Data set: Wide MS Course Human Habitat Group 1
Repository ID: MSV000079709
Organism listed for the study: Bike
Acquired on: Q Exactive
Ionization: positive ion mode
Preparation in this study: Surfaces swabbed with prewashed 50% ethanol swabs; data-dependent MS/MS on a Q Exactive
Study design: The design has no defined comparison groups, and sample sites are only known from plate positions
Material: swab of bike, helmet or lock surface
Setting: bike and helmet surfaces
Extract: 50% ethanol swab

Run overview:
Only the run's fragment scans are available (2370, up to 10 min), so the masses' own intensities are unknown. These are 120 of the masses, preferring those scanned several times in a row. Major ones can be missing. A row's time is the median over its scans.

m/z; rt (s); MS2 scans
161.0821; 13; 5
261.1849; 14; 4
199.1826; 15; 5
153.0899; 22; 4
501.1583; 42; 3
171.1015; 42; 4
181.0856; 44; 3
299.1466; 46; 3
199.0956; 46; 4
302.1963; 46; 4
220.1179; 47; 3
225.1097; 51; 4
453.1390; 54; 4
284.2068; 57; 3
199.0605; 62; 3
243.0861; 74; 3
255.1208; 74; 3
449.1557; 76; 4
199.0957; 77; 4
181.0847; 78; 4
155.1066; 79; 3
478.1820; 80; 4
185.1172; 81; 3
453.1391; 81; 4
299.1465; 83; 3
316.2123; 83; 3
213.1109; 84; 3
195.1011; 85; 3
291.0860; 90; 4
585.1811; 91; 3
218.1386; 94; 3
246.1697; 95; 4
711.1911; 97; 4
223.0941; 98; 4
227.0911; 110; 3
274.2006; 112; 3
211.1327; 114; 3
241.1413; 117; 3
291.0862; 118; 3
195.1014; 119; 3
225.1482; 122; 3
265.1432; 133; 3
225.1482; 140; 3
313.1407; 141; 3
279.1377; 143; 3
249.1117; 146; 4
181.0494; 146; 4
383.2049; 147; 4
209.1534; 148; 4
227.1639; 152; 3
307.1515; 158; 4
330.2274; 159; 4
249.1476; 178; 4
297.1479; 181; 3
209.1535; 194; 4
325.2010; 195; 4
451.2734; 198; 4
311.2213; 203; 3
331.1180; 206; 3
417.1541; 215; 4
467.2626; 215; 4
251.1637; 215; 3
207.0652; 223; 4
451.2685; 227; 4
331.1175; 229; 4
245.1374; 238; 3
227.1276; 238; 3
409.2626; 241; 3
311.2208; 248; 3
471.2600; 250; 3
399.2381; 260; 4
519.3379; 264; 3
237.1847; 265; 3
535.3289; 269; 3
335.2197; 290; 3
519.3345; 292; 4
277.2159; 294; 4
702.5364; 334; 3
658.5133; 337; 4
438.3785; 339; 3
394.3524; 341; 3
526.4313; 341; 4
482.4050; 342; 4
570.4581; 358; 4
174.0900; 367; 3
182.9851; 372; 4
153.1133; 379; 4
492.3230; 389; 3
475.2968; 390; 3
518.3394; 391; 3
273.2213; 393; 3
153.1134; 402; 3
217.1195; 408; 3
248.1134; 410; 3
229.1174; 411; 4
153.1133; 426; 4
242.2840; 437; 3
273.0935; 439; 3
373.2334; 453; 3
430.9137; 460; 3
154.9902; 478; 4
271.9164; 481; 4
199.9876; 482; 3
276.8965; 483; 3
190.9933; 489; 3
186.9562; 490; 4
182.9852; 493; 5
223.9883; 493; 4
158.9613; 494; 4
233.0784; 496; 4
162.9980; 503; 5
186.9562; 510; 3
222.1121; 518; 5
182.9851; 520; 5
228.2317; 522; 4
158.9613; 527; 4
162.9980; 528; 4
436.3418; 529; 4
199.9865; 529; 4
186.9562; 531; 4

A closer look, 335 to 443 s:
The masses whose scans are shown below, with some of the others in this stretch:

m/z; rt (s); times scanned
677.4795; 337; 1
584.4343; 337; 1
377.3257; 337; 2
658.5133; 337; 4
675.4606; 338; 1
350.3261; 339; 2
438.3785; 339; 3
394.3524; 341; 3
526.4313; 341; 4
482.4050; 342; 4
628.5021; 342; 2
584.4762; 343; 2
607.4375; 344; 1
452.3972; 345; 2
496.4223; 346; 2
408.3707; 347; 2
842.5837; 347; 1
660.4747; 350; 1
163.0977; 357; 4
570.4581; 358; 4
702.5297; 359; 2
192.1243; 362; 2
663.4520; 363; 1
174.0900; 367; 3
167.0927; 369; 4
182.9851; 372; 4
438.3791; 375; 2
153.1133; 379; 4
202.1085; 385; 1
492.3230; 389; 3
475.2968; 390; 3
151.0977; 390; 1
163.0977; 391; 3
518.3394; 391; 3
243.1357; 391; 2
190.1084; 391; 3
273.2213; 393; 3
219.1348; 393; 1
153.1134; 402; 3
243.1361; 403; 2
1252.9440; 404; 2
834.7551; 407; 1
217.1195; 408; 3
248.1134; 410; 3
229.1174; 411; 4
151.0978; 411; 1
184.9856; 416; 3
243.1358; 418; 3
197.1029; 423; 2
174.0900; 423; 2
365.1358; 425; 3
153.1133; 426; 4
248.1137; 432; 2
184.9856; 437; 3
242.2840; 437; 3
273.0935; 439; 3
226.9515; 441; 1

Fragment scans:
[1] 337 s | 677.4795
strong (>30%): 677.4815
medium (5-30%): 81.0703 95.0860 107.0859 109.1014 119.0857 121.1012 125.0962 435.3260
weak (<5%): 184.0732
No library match. No formula scored well. Fragments with one fitting formula: 119.0857 C9H11+, 109.1014 C8H13+, 107.0859 C8H11+, 95.0860 C7H11+, 81.0703 C6H9+.

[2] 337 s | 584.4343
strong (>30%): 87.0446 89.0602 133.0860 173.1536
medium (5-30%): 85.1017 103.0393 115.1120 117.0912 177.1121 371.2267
Ion C29H62NO10+, likely [M+NH4]+ of C29H58O10; structure open. Estimated probability 0.88. Class: Carboxylic acids and derivatives.
Candidates for C29H58O10 [M+NH4]+, with the chance of each: CCCCCCCCCCCCCOCCOCCOCCOCCOCCOCCOCCOCC(=O)O: 41%; other: 59%
Annotated peaks: 85.1017 C6H13+; 87.0446 C4H7O2+; 89.0602 C4H9O2+; 103.0393 C4H7O3+; 115.1120 C7H15O+; 117.0912 C6H13O2+; 173.1536 C10H21O2+; 177.1121 C8H17O4+; 371.2267 C16H35O9+

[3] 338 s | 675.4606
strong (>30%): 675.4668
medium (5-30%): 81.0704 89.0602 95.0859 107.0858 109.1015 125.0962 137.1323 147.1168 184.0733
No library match. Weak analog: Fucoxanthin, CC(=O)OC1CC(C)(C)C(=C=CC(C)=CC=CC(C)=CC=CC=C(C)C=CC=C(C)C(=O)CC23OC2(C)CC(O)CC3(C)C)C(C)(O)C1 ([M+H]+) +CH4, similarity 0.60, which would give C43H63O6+. No formula scored well. Fragments with one fitting formula: 147.1168 C11H15+, 137.1323 C10H17+, 109.1015 C8H13+, 107.0858 C8H11+, 95.0859 C7H11+, 89.0602 C4H9O2+, 81.0704 C6H9+. Commonly read as 89.0602 (polyethylene glycol unit), though other structures fit.

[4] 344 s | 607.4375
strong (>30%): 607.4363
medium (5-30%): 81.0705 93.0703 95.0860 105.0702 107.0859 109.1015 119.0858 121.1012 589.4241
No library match. No formula scored well. Fragments with one fitting formula: 119.0858 C9H11+, 109.1015 C8H13+, 107.0859 C8H11+, 105.0702 C8H9+, 95.0860 C7H11+, 93.0703 C7H9+, 81.0705 C6H9+.

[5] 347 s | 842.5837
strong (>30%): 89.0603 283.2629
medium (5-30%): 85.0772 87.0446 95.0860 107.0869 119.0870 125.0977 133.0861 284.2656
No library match. No formula scored well. Fragments with one fitting formula: 95.0860 C7H11+, 89.0603 C4H9O2+, 87.0446 C4H7O2+. Commonly read as 89.0603 (polyethylene glycol unit), though other structures fit.

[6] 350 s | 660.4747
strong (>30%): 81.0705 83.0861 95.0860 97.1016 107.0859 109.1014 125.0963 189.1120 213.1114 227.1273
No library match. No formula scored well. Fragments with one fitting formula: 109.1014 C8H13+, 107.0859 C8H11+, 97.1016 C7H13+, 95.0860 C7H11+, 83.0861 C6H11+, 81.0705 C6H9+.

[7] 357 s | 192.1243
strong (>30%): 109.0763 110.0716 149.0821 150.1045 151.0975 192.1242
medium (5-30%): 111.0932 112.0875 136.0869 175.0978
The ion is C9H14N5+. Estimated probability 0.96.
Annotated peaks: 109.0763 C6H9N2+ (loss of C3H5N3); 110.0716 C5H8N3+ (loss of C4H6N2); 112.0875 C5H10N3+ (loss of C4H4N2); 136.0869 C7H10N3+ (loss of C2H4N2); 149.0821 C7H9N4+ (loss of C2H5N); 151.0975 C7H11N4+ (loss of C2H3N); 175.0978 C9H11N4+ (loss of NH3); 192.1242 C9H14N5+ (precursor)

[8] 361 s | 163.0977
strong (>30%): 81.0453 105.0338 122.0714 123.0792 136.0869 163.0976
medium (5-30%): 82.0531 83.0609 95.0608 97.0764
The ion is C8H11N4+. Estimated probability 1.00.
Annotated peaks: 81.0453 C4H5N2+ (loss of C4H6N2); 83.0609 C4H7N2+ (loss of C4H4N2); 95.0608 C5H7N2+ (loss of C3H4N2); 97.0764 C5H9N2+ (loss of C3H2N2); 122.0714 C6H8N3+ (loss of C2H3N); 136.0869 C7H10N3+ (loss of HCN); 163.0976 C8H11N4+ (precursor)

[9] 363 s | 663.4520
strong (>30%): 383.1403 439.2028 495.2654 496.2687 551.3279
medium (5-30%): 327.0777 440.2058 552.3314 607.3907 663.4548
[M+H]+ of Tris(2,4-di-tert-butylphenyl)phosphate (C42H63O4P); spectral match. CC(C)(C)c1ccc(OP(=O)(Oc2ccc(C(C)(C)C)cc2C(C)(C)C)Oc2ccc(C(C)(C)C)cc2C(C)(C)C)c(C(C)(C)C)c1. Class: Organic acids and derivatives > Organic phosphoric acids and derivatives.
Annotated peaks: 327.0777 C18H16O4P+; 383.1403 C22H24O4P+; 439.2028 C26H32O4P+; 495.2654 C30H40O4P+ (loss of C12H24); 551.3279 C34H48O4P+ (loss of C8H16); 607.3907 C38H56O4P+ (loss of C4H8); 663.4548 C42H64O4P+ (precursor)

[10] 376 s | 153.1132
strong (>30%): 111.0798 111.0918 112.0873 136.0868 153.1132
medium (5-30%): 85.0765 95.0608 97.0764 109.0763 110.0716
The ion is C7H13N4+. Estimated probability 1.00.
Annotated peaks: 85.0765 C4H9N2+ (loss of C3H4N2); 95.0608 C5H7N2+ (loss of C2H6N2); 97.0764 C5H9N2+ (loss of C2H4N2); 109.0763 C6H9N2+ (loss of CH4N2); 110.0716 C5H8N3+ (loss of C2H5N); 111.0918 C6H11N2+ (loss of CH2N2); 112.0873 C5H10N3+ (loss of C2H3N); 136.0868 C7H10N3+ (loss of NH3); 153.1132 C7H13N4+ (precursor)

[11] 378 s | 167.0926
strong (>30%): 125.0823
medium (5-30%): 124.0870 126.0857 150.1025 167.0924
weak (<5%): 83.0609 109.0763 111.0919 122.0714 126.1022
Ion C7H11N4O+, likely [M+H]+ of C7H10N4O; structure open. Estimated probability 0.95. Class: Organonitrogen compounds.
Candidates for C7H10N4O [M+H]+, with the chance of each: CC(=O)Nc1nc(C)nc(C)n1 (in silico): 6%; CC(=O)Nc1nnc(C)c(C)n1 (in silico): 5%; N-[6-(methylamino)pyrimidin-4-yl]acetamide, CNc1cc(NC(C)=O)ncn1: 4%; other: 85%
Annotated peaks: 109.0763 C6H9N2+ (loss of CH2N2O); 124.0870 C6H10N3+ (loss of HNCO); 125.0823 C5H9N4+ (loss of C2H2O); 167.0924 C7H11N4O+ (precursor)

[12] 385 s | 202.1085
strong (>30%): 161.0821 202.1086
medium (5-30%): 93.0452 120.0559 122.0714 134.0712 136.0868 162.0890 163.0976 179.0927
The ion is C10H12N5+. Estimated probability 0.99.
Annotated peaks: 93.0452 C5H5N2+ (loss of C5H7N3); 120.0559 C6H6N3+ (loss of C4H6N2); 122.0714 C6H8N3+ (loss of C4H4N2); 134.0712 C7H8N3+ (loss of C3H4N2); 136.0868 C7H10N3+ (loss of C3H2N2); 161.0821 C8H9N4+ (loss of C2H3N); 163.0976 C8H11N4+ (loss of C2HN); 202.1086 C10H12N5+ (precursor)

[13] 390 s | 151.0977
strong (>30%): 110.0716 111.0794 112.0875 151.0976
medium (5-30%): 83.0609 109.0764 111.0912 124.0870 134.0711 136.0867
The ion is C7H11N4+. Estimated probability 0.99.
Annotated peaks: 83.0609 C4H7N2+ (loss of C3H4N2); 109.0764 C6H9N2+ (loss of CH2N2); 110.0716 C5H8N3+ (loss of C2H3N); 111.0912 C6H11N2+ (loss of CN2); 112.0875 C5H10N3+ (loss of C2HN); 124.0870 C6H10N3+ (loss of HCN); 134.0711 C7H8N3+ (loss of NH3); 151.0976 C7H11N4+ (precursor)

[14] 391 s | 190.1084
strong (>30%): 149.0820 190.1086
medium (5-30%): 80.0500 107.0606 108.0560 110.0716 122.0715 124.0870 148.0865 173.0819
The ion is C9H12N5+. Estimated probability 0.97.
Annotated peaks: 80.0500 C5H6N+ (loss of C4H6N4); 107.0606 C6H7N2+ (loss of C3H5N3); 108.0560 C5H6N3+ (loss of C4H6N2); 110.0716 C5H8N3+ (loss of C4H4N2); 122.0715 C6H8N3+ (loss of C3H4N2); 124.0870 C6H10N3+ (loss of C3H2N2); 148.0865 C8H10N3+ (loss of CH2N2); 149.0820 C7H9N4+ (loss of C2H3N); 173.0819 C9H9N4+ (loss of NH3); 190.1086 C9H12N5+ (precursor)

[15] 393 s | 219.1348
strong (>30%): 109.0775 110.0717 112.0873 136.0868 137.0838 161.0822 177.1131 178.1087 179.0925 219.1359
The ion is C10H15N6+. Another ion of the same compound would help confirm this.

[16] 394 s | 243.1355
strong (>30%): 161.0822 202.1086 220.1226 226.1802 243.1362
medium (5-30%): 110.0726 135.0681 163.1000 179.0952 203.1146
The ion is C12H15N6+. Another ion of the same compound would help confirm this. Estimated probability 0.96.
Annotated peaks: 161.0822 C8H9N4+ (loss of C4H6N2); 202.1086 C10H12N5+ (loss of C2H3N); 243.1362 C12H15N6+ (precursor)

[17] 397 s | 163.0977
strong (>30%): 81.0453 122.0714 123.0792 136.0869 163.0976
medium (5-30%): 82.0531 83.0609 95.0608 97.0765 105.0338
The ion is C8H11N4+. Estimated probability 1.00.
Annotated peaks: 81.0453 C4H5N2+ (loss of C4H6N2); 83.0609 C4H7N2+ (loss of C4H4N2); 95.0608 C5H7N2+ (loss of C3H4N2); 97.0765 C5H9N2+ (loss of C3H2N2); 122.0714 C6H8N3+ (loss of C2H3N); 136.0869 C7H10N3+ (loss of HCN); 163.0976 C8H11N4+ (precursor)

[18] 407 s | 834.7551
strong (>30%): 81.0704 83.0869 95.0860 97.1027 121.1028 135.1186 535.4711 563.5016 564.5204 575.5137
The ion is C52H100NO6+. A better scan would help confirm this.

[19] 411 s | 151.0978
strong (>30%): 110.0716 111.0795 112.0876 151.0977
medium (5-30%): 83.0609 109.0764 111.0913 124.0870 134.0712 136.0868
The ion is C7H11N4+. Estimated probability 0.99.
Annotated peaks: 83.0609 C4H7N2+ (loss of C3H4N2); 109.0764 C6H9N2+ (loss of CH2N2); 110.0716 C5H8N3+ (loss of C2H3N); 111.0913 C6H11N2+ (loss of CN2); 112.0876 C5H10N3+ (loss of C2HN); 124.0870 C6H10N3+ (loss of HCN); 134.0712 C7H8N3+ (loss of NH3); 151.0977 C7H11N4+ (precursor)

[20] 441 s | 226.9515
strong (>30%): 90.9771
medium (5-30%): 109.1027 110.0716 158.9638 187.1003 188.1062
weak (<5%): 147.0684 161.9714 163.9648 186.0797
Likely salt cluster ion. A better scan would help confirm this. Estimated probability 0.95.

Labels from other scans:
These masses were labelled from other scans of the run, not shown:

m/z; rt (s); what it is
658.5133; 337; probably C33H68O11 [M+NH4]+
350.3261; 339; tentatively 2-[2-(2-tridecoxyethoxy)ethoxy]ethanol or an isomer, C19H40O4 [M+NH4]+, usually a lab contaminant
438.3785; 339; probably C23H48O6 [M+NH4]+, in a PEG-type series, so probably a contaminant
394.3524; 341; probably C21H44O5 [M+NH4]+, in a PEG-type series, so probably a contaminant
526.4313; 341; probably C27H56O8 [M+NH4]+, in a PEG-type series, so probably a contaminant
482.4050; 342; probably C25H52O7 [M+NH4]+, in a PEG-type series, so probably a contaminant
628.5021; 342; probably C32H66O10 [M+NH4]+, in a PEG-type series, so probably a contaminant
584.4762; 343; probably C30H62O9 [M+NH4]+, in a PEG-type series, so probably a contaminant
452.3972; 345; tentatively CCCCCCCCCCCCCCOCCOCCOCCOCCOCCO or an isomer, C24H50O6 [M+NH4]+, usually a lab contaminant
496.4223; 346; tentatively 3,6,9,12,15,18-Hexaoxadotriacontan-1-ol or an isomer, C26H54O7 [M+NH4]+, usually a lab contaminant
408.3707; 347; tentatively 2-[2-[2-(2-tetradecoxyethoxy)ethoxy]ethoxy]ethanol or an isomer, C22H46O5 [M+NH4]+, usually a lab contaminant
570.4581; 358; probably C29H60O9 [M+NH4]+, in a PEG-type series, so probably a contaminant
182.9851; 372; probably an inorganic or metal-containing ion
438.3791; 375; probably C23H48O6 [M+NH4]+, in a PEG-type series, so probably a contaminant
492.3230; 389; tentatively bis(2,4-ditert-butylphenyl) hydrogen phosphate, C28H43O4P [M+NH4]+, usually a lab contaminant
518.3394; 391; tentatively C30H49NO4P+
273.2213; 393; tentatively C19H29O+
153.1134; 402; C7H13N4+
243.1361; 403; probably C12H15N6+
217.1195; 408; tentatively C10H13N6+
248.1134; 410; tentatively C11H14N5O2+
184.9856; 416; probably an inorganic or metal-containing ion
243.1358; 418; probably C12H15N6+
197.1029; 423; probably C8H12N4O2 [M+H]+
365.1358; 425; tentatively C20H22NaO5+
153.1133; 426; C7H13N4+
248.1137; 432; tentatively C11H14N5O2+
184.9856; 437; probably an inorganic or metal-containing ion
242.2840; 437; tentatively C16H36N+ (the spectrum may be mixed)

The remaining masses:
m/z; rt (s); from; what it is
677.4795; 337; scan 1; unlabelled
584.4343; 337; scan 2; probably C29H58O10 [M+NH4]+
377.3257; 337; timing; probably [M+H]+ of the molecule that gives 394.3524 (C21H44O5), in a PEG-type series, so probably a contaminant
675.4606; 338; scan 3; unlabelled
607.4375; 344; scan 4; unlabelled
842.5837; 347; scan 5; unlabelled
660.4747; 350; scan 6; unlabelled
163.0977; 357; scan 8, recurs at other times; C8H11N4+ (perhaps background, or a peak's tail)
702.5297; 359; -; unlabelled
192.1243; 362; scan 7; C9H14N5+
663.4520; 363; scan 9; putatively Tris(2,4-di-tert-butylphenyl)phosphate, C42H63O4P [M+H]+, usually a lab contaminant
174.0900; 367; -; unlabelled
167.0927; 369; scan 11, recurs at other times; probably C7H10N4O [M+H]+ (perhaps background, or a peak's tail)
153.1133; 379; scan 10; C7H13N4+
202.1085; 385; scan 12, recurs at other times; C10H12N5+ (perhaps background, or a peak's tail)
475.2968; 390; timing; probably [M+H]+ of the molecule that gives 492.3230 (C28H43O4P), usually a lab contaminant
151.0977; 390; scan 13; C7H11N4+
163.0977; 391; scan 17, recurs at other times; C8H11N4+ (perhaps background, or a peak's tail)
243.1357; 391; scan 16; probably C12H15N6+
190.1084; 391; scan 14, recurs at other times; C9H12N5+ (perhaps background, or a peak's tail)
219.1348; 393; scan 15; probably C10H15N6+
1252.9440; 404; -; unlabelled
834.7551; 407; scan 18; probably C52H100NO6+
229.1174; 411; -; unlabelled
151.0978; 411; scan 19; C7H11N4+
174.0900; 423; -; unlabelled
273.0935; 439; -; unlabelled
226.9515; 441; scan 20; probably a salt cluster ion

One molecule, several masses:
- At 341 s, 2 masses probably come from one molecule, C21H44O5, in a PEG-type series, so probably a contaminant: 394.3524 [M+NH4]+ and 377.3257 [M+H]+.
- At 389 s, 2 masses probably come from one molecule, tentatively bis(2,4-ditert-butylphenyl) hydrogen phosphate (C28H43O4P), usually a lab contaminant: 492.3230 [M+NH4]+ and 475.2968 [M+H]+.